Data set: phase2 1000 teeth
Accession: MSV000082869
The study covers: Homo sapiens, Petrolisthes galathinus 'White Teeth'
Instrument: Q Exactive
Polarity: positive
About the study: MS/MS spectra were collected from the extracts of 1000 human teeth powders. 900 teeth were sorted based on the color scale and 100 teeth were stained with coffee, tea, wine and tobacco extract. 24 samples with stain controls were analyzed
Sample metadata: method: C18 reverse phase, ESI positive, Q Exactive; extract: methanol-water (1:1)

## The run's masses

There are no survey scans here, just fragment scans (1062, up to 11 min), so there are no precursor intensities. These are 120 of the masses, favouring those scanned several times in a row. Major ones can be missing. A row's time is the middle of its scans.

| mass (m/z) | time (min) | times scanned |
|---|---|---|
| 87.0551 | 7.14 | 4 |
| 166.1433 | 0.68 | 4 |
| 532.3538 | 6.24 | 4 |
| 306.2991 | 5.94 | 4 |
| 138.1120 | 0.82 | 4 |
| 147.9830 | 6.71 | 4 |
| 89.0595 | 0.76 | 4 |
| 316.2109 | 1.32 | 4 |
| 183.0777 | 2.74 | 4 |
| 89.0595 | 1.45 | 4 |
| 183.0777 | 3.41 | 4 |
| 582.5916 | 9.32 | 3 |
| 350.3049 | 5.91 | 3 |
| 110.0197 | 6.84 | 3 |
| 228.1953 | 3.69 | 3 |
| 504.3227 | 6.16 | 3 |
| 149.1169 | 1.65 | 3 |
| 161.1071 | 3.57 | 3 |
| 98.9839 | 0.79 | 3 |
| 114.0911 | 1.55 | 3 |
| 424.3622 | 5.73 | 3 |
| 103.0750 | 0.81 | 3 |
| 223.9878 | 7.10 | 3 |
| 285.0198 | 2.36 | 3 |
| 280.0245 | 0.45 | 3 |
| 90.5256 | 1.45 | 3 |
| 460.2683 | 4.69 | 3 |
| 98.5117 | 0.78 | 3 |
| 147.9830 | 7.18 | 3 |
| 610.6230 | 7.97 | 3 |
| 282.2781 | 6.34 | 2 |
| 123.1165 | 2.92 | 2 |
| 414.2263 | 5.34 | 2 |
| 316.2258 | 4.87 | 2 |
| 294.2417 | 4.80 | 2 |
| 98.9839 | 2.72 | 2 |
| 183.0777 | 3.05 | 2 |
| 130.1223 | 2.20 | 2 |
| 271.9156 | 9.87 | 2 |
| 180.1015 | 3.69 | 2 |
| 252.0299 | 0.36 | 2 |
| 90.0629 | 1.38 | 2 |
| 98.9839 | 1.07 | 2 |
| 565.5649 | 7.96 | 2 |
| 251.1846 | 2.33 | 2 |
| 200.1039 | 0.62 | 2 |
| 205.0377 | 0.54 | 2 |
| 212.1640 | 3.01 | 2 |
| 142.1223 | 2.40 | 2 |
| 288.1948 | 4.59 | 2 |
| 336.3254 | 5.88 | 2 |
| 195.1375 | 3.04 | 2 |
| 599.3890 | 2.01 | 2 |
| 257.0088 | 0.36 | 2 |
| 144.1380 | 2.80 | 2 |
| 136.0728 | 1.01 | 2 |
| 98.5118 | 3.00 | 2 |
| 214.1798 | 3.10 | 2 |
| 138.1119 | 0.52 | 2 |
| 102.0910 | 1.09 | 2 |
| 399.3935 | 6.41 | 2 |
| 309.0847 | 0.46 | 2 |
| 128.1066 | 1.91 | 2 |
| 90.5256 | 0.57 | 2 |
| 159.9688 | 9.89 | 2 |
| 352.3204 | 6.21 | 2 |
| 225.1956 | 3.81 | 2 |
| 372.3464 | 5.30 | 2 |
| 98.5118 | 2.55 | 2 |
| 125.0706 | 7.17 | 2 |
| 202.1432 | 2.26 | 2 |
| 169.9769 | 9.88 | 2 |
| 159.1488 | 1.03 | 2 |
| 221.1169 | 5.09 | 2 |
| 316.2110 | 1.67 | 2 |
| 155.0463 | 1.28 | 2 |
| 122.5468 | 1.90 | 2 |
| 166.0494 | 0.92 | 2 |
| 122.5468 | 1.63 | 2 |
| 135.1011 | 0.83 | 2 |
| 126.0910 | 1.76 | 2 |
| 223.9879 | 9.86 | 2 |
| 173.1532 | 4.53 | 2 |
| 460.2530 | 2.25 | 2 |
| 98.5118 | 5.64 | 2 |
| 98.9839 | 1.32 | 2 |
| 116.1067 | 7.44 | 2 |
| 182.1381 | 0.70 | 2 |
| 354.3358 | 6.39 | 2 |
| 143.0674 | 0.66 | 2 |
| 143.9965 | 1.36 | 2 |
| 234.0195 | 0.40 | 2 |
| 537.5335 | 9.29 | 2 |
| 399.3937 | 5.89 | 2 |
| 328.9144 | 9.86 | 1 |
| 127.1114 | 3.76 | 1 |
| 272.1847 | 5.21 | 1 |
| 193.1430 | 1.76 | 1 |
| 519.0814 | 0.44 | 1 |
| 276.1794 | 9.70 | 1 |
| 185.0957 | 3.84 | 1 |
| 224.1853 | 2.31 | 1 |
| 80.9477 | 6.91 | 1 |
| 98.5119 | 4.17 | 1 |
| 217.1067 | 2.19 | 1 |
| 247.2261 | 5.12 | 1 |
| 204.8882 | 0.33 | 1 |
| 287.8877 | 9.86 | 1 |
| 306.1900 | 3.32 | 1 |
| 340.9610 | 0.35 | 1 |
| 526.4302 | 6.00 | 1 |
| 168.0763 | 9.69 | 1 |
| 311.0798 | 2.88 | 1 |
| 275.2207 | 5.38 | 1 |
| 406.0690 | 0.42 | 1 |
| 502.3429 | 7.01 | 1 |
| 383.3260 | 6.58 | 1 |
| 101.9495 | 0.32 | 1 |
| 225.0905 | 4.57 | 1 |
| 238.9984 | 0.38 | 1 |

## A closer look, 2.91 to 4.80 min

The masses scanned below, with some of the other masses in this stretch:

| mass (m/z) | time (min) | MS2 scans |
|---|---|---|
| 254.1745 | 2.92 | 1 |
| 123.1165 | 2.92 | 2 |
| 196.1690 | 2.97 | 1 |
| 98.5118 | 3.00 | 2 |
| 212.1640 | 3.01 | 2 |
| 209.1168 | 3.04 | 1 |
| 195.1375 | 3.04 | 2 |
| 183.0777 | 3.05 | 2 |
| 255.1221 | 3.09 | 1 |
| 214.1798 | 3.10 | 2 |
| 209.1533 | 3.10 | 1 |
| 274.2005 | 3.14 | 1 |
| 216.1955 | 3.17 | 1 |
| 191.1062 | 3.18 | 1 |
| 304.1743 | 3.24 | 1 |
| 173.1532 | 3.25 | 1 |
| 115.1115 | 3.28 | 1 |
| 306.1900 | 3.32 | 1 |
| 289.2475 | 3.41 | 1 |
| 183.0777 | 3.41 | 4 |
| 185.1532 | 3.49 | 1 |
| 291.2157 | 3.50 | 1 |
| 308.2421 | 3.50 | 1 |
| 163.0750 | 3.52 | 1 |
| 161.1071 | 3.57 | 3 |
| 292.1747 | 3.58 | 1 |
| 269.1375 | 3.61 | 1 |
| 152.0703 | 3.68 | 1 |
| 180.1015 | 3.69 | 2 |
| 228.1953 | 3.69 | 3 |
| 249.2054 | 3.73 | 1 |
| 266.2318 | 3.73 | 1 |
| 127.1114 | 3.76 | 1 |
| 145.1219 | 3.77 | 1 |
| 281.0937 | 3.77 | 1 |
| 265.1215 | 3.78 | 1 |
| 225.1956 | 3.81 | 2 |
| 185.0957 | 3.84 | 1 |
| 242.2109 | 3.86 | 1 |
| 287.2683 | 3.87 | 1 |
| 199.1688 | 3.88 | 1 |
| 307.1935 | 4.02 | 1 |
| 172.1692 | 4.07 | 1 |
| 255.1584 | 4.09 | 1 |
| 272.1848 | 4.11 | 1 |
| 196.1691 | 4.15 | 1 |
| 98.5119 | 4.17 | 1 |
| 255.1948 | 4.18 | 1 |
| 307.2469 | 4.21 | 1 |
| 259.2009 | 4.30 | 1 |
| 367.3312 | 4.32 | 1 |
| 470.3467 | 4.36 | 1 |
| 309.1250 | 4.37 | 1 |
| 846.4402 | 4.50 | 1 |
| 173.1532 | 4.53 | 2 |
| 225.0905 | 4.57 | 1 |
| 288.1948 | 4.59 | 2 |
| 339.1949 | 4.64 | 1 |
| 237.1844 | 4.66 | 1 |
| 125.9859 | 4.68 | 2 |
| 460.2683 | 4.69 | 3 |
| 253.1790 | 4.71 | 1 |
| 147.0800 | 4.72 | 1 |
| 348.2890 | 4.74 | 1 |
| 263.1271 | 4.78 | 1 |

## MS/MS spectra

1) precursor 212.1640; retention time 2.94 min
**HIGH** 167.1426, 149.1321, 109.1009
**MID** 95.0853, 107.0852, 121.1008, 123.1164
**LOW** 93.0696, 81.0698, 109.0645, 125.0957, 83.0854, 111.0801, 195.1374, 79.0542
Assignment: The ion is C12H22NO2+. (p = 1.00).
Peak assignments: 81.0698: C6H9+; 93.0696: C7H9+; 95.0853: C7H11+; 107.0852: C8H11+; 109.1009: C8H13+; 121.1008: C9H13+ loss of C3H9NO2; 123.1164: C9H15+ loss of C3H7NO2; 149.1321: C11H17+ loss of CH5NO2; 167.1426: C11H19O+ loss of CH3NO

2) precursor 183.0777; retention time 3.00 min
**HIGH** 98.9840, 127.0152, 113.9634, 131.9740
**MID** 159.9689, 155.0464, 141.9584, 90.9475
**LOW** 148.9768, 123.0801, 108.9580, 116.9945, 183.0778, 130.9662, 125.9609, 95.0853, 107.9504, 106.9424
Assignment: [M+H]+ of C6H15O4P: Triethyl phosphate, CCOP(=O)(OCC)OCC. (p = 0.97).
Peak assignments: 98.9840: H4O4P+ loss of C6H12; 127.0152: C2H8O4P+ loss of C4H8; 155.0464: C4H12O4P+ loss of C2H4; 183.0778: precursor
Chance of each structure for C6H15O4P [M+H]+: Triethyl phosphate, CCOP(=O)(OCC)OCC: 0.97; not listed: 0.03

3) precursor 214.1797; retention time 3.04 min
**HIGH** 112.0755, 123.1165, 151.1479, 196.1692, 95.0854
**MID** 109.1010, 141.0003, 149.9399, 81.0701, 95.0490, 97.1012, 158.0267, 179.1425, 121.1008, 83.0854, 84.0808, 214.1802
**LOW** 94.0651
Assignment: The ion is C12H24NO2+. (p = 1.00).
Peak assignments: 81.0701: C6H9+; 83.0854: C6H11+; 84.0808: C5H10N+; 94.0651: C6H8N+; 95.0490: C6H7O+; 95.0854: C7H11+; 97.1012: C7H13+; 109.1010: C8H13+; 112.0755: C6H10NO+; 121.1008: C9H13+; 123.1165: C9H15+ loss of C3H9NO2; 151.1479: C11H19+ loss of CH5NO2; 179.1425: C12H19O+ loss of H2O + NH3; 196.1692: C12H22NO+ loss of H2O; 214.1802: precursor

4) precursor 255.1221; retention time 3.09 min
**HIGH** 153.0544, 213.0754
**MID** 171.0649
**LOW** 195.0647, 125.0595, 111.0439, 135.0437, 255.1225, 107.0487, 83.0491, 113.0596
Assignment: C13H19O5+; most likely C13H18O5 as [M+H]+. No structure assigned. (p = 0.87).
Peak assignments: 153.0544: C8H9O3+; 171.0649: C8H11O4+ loss of C5H8O; 195.0647: C10H11O4+ loss of C3H8O; 213.0754: C10H13O5+ loss of C3H6; 255.1225: precursor

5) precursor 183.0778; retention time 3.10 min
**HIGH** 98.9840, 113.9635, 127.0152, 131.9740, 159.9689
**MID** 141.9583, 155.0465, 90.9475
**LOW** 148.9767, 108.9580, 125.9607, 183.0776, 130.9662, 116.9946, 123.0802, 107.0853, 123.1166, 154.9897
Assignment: The ion is C11H12NaO+. This ion alone may not settle the call. (p = 0.93).
Peak assignments: 127.0152: C7H4NaO+ loss of C4H8; 155.0465: C9H8NaO+ loss of C2H4; 183.0776: precursor

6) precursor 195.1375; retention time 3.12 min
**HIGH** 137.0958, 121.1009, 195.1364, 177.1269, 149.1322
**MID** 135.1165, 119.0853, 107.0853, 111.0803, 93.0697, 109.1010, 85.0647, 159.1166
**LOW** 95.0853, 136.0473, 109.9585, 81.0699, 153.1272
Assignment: The ion is C12H19O2+. (p = 1.00).
Peak assignments: 85.0647: C5H9O+; 93.0697: C7H9+; 95.0853: C7H11+; 107.0853: C8H11+ loss of C4H8O2; 109.1010: C8H13+ loss of C4H6O2; 111.0803: C7H11O+ loss of C5H8O; 119.0853: C9H11+ loss of C3H8O2; 121.1009: C9H13+ loss of C3H6O2; 135.1165: C10H15+ loss of C2H4O2; 137.0958: C9H13O+ loss of C3H6O; 149.1322: C11H17+ loss of CH2O2; 159.1166: C12H15+ loss of 2 H2O; 177.1269: C12H17O+ loss of H2O; 195.1364: precursor

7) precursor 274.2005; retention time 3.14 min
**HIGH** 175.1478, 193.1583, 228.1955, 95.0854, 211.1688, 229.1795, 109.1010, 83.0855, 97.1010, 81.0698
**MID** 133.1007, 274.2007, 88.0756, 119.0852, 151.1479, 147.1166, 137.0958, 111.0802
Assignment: The ion is C14H28NO4+. (p = 1.00).
Peak assignments: 81.0698: C6H9+; 83.0855: C6H11+; 95.0854: C7H11+; 97.1010: C7H13+; 109.1010: C8H13+; 111.0802: C7H11O+; 119.0852: C9H11+; 133.1007: C10H13+; 137.0958: C9H13O+; 147.1166: C11H15+; 151.1479: C11H19+; 175.1478: C13H19+; 193.1583: C13H21O+; 211.1688: C13H23O2+ loss of CH5NO2; 228.1955: C13H26NO2+ loss of CH2O2; 229.1795: C13H25O3+ loss of CH3NO; 274.2007: precursor

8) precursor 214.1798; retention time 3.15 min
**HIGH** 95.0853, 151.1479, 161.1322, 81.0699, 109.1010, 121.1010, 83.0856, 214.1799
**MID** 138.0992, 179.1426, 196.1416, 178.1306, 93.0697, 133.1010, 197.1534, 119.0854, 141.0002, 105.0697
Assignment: The ion is C12H24NO2+. (p = 0.99).
Peak assignments: 81.0699: C6H9+; 83.0856: C6H11+; 93.0697: C7H9+; 95.0853: C7H11+; 105.0697: C8H9+; 109.1010: C8H13+; 119.0854: C9H11+; 121.1010: C9H13+; 133.1010: C10H13+; 151.1479: C11H19+ loss of CH5NO2; 161.1322: C12H17+ loss of 2 H2O + NH3; 179.1426: C12H19O+ loss of H2O + NH3; 197.1534: C12H21O2+ loss of NH3; 214.1799: precursor

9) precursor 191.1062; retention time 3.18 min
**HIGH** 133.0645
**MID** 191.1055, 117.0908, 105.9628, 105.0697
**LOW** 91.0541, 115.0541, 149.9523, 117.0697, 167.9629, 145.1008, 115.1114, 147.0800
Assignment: The ion is C12H15O2+. (p = 0.99).
Peak assignments: 91.0541: C7H7+; 105.0697: C8H9+ loss of C4H6O2; 133.0645: C9H9O+ loss of C3H6O; 191.1055: precursor

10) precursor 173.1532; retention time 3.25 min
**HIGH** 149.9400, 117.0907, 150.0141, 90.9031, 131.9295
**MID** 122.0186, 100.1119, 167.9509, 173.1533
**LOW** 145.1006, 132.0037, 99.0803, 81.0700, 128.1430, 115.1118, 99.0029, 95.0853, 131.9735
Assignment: Tentative composition C10H21O2+. Some main peaks are unassigned, so the spectrum may be mixed.

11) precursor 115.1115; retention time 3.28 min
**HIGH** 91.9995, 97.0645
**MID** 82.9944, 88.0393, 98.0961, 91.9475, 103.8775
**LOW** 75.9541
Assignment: C7H15O+; most likely C7H14O as [M+H]+. No structure assigned. Some main peaks are unassigned, so the spectrum may be mixed.

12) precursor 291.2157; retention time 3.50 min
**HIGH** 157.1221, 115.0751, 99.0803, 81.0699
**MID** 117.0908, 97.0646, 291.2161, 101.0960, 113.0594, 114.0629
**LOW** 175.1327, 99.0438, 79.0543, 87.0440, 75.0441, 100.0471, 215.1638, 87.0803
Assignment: The ion is C15H31O5+. (p = 0.99).
Peak assignments: 81.0699: C6H9+; 97.0646: C6H9O+; 99.0803: C6H11O+; 101.0960: C6H13O+; 113.0594: C6H9O2+; 115.0751: C6H11O2+; 117.0908: C6H13O2+; 157.1221: C9H17O2+; 291.2161: precursor

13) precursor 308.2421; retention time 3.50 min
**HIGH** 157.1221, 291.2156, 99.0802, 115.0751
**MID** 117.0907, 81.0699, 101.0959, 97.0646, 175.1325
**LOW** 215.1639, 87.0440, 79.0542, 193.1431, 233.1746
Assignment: C15H34NO5+; most likely C15H30O5 as [M+NH4]+. No structure assigned. (p = 0.92).
Peak assignments: 81.0699: C6H9+; 97.0646: C6H9O+; 99.0802: C6H11O+; 101.0959: C6H13O+; 115.0751: C6H11O2+; 117.0907: C6H13O2+; 157.1221: C9H17O2+; 175.1325: C9H19O3+; 291.2156: C15H31O5+ loss of NH3

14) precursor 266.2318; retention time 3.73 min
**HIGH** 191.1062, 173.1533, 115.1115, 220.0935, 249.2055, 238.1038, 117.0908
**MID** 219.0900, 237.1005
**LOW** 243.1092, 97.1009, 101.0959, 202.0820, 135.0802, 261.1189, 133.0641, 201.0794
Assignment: C13H32NO4+; most likely C13H28O4 as [M+NH4]+. No structure assigned. Some main peaks are unassigned, so the spectrum may be mixed.

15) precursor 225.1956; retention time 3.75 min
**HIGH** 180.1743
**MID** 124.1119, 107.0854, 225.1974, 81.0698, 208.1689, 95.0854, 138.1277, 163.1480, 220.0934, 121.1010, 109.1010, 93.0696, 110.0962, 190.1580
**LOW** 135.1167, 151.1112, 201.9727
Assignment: The ion is C13H25N2O+. (p = 0.98).
Peak assignments: 81.0698: C6H9+; 93.0696: C7H9+; 95.0854: C7H11+; 107.0854: C8H11+; 109.1010: C8H13+; 110.0962: C7H12N+; 121.1010: C9H13+; 124.1119: C8H14N+; 135.1167: C10H15+ loss of C3H10N2O; 138.1277: C9H16N+ loss of C4H9NO; 151.1112: C10H15O+ loss of C3H10N2; 163.1480: C12H19+ loss of CH6N2O; 180.1743: C12H22N+ loss of CH3NO; 190.1580: C13H20N+ loss of H2O + NH3; 208.1689: C13H22NO+ loss of NH3; 225.1974: precursor

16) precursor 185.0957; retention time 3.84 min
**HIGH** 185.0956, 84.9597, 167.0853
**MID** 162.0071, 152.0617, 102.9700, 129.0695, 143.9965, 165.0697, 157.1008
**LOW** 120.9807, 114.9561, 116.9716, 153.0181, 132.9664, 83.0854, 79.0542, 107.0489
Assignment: The ion is C13H13O+.

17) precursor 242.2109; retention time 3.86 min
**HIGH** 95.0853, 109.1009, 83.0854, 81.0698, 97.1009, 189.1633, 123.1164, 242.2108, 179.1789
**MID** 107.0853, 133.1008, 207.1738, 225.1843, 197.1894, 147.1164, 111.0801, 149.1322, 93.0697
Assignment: The ion is C14H28NO2+. (p = 1.00).
Peak assignments: 81.0698: C6H9+; 83.0854: C6H11+; 93.0697: C7H9+; 95.0853: C7H11+; 97.1009: C7H13+; 107.0853: C8H11+; 109.1009: C8H13+; 111.0801: C7H11O+; 123.1164: C9H15+; 133.1008: C10H13+; 147.1164: C11H15+; 149.1322: C11H17+; 179.1789: C13H23+ loss of CH5NO2; 189.1633: C14H21+ loss of 2 H2O + NH3; 197.1894: C13H25O+ loss of CH3NO; 207.1738: C14H23O+ loss of H2O + NH3; 225.1843: C14H25O2+ loss of NH3; 242.2108: precursor

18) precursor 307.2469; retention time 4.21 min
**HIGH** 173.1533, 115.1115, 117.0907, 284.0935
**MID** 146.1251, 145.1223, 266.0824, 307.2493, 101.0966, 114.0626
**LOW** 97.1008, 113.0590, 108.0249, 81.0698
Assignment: C16H35O5+; most likely C16H34O5 as [M+H]+. No structure assigned. (p = 0.93).
Peak assignments: 97.1008: C7H13+; 101.0966: C6H13O+; 115.1115: C7H15O+; 117.0907: C6H13O2+; 145.1223: C8H17O2+; 173.1533: C10H21O2+; 307.2493: precursor

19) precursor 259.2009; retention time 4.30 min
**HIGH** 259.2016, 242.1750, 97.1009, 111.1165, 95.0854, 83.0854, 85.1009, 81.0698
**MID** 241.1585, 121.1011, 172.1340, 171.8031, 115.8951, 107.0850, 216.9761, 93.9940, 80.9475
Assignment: The ion is C13H27N2O3+. (p = 0.94).
Peak assignments: 81.0698: C6H9+; 83.0854: C6H11+; 85.1009: C6H13+; 95.0854: C7H11+; 97.1009: C7H13+; 107.0850: C8H11+; 111.1165: C8H15+; 121.1011: C9H13+; 242.1750: C13H24NO3+ loss of NH3; 259.2016: precursor

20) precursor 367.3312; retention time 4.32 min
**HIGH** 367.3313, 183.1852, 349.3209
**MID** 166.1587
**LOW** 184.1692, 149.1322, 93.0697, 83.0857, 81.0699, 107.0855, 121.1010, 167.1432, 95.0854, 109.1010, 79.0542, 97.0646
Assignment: The ion is C22H43N2O2+. (p = 0.98).
Peak assignments: 149.1322: C11H17+; 166.1587: C11H20N+; 183.1852: C11H23N2+; 184.1692: C11H22NO+; 349.3209: C22H41N2O+ loss of H2O; 367.3313: precursor

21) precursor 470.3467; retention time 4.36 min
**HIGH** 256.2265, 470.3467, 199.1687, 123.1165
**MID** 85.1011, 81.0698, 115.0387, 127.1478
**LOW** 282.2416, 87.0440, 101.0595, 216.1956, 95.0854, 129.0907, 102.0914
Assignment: The ion is C26H48NO6+. (p = 0.94).
Peak assignments: 81.0698: C6H9+; 85.1011: C6H13+; 115.0387: C5H7O3+; 123.1165: C9H15+; 127.1478: C9H19+; 199.1687: C12H23O2+; 256.2265: C15H30NO2+; 470.3467: precursor

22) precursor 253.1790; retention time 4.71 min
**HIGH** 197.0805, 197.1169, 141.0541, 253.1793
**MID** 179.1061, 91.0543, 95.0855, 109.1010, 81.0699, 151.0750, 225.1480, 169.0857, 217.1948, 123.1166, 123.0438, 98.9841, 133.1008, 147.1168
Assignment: C15H25O3+; most likely C15H24O3 as [M+H]+. No structure assigned. (p = 0.89).
Peak assignments: 81.0699: C6H9+; 91.0543: C7H7+; 95.0855: C7H11+; 109.1010: C8H13+; 123.0438: C7H7O2+; 123.1166: C9H15+; 133.1008: C10H13+; 141.0541: C7H9O3+; 147.1168: C11H15+; 151.0750: C9H11O2+; 169.0857: C9H13O3+ loss of C6H12; 179.1061: C11H15O2+ loss of C4H10O; 197.1169: C11H17O3+ loss of C4H8; 225.1480: C13H21O3+ loss of C2H4; 253.1793: precursor

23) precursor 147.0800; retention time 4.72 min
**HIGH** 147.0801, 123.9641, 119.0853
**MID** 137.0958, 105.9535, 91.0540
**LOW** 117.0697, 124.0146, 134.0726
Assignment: The ion is C10H11O+.

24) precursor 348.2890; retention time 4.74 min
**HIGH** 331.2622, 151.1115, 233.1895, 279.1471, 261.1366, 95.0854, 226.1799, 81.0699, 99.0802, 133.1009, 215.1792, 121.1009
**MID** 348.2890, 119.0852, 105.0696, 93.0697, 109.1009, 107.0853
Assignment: Precursor ion composition C22H38NO2+; no structure assigned.
Peak assignments: 81.0699: C6H9+; 93.0697: C7H9+; 95.0854: C7H11+; 99.0802: C6H11O+; 105.0696: C8H9+; 107.0853: C8H11+; 109.1009: C8H13+; 119.0852: C9H11+; 121.1009: C9H13+; 133.1009: C10H13+; 151.1115: C10H15O+; 215.1792: C16H23+; 226.1799: C13H24NO2+; 233.1895: C16H25O+; 331.2622: C22H35O2+ loss of NH3; 348.2890: precursor

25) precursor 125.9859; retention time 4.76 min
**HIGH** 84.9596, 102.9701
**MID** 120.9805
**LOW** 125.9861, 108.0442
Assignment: Reads as calcium adduct ion (CaC3H4NO2+). (p = 0.65)

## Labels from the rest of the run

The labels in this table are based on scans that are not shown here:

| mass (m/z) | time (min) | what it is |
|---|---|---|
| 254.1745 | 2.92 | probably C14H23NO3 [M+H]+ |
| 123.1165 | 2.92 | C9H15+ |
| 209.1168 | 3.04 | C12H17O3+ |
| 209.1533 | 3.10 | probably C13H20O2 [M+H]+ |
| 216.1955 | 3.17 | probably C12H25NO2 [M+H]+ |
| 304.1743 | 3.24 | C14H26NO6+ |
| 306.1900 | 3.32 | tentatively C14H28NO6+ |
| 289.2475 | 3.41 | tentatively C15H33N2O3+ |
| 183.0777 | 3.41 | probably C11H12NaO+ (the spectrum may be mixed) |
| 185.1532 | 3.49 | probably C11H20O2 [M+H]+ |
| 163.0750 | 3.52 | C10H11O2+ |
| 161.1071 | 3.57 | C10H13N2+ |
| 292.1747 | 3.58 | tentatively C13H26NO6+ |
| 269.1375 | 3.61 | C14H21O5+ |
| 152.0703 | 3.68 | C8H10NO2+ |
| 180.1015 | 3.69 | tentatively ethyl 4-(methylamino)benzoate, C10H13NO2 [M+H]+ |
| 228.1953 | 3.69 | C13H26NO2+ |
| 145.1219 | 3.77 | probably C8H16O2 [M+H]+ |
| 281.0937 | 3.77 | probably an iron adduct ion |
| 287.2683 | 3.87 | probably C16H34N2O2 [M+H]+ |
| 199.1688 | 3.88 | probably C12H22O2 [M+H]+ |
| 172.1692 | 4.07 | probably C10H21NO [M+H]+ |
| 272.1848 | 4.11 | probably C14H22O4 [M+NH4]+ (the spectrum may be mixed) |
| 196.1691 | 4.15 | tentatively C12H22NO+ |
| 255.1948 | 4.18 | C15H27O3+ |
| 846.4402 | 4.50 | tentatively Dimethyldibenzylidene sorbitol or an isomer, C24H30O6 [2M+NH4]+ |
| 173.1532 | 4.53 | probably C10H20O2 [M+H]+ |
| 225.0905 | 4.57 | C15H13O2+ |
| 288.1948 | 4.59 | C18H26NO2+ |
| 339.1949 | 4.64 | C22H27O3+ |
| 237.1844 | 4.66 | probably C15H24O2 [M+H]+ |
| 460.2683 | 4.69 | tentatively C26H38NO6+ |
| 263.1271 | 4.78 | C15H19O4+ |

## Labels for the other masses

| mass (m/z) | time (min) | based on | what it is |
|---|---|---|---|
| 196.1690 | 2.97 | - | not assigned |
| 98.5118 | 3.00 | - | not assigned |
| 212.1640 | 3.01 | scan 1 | C12H22NO2+ |
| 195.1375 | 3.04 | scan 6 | C12H19O2+ |
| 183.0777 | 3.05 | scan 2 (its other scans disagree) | Triethyl phosphate, C6H15O4P [M+H]+, usually a lab contaminant |
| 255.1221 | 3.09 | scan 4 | probably C13H18O5 [M+H]+ |
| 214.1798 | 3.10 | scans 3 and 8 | C12H24NO2+ |
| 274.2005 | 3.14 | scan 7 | C14H28NO4+ |
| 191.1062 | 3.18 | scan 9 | C12H15O2+ |
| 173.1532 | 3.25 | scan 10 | tentatively C10H21O2+ (the spectrum may be mixed) |
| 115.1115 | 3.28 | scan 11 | probably C7H14O [M+H]+ (the spectrum may be mixed) |
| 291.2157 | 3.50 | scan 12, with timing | probably [M+H]+ of the molecule that gives 308.2421 (C15H30O5) |
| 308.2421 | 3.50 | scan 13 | probably C15H30O5 [M+NH4]+ |
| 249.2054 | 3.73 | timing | probably [M+H]+ of the molecule that gives 266.2318 (C13H28O4) |
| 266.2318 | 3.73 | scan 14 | probably C13H28O4 [M+NH4]+ (the spectrum may be mixed) |
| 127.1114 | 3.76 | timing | probably [M+H-H2O]+ of the molecule that gives 145.1219 (C8H16O2) |
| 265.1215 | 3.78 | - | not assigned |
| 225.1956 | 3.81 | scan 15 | C13H25N2O+ |
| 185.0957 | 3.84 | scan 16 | probably C13H13O+ |
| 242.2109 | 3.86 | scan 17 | C14H28NO2+ |
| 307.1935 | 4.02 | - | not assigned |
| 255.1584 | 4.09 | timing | probably [M+H]+ of the molecule that gives 272.1848 (C14H22O4) |
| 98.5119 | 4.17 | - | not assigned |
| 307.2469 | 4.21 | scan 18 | probably C16H34O5 [M+H]+ |
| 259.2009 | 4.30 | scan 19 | C13H27N2O3+ |
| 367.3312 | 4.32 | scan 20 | C22H43N2O2+ |
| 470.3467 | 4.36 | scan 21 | C26H48NO6+ |
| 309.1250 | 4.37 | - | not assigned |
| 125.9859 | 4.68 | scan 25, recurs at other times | probably a calcium adduct ion (perhaps background, or a peak's tail) |
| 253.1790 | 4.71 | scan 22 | probably C15H24O3 [M+H]+ |
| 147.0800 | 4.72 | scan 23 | probably C10H11O+ |
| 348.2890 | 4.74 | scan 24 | C22H38NO2+ |

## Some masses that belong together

- At 3.50 min, 2 masses probably come from one molecule, C15H30O5: 308.2421 [M+NH4]+ and 291.2157 [M+H]+.
- At 3.73 min, 2 masses probably come from one molecule, C13H28O4: 266.2318 [M+NH4]+ and 249.2054 [M+H]+.
- At 3.77 min, 2 masses probably come from one molecule, C8H16O2: 145.1219 [M+H]+ and 127.1114 [M+H-H2O]+.
- At 4.11 min, 2 masses probably come from one molecule, C14H22O4: 272.1848 [M+NH4]+ and 255.1584 [M+H]+.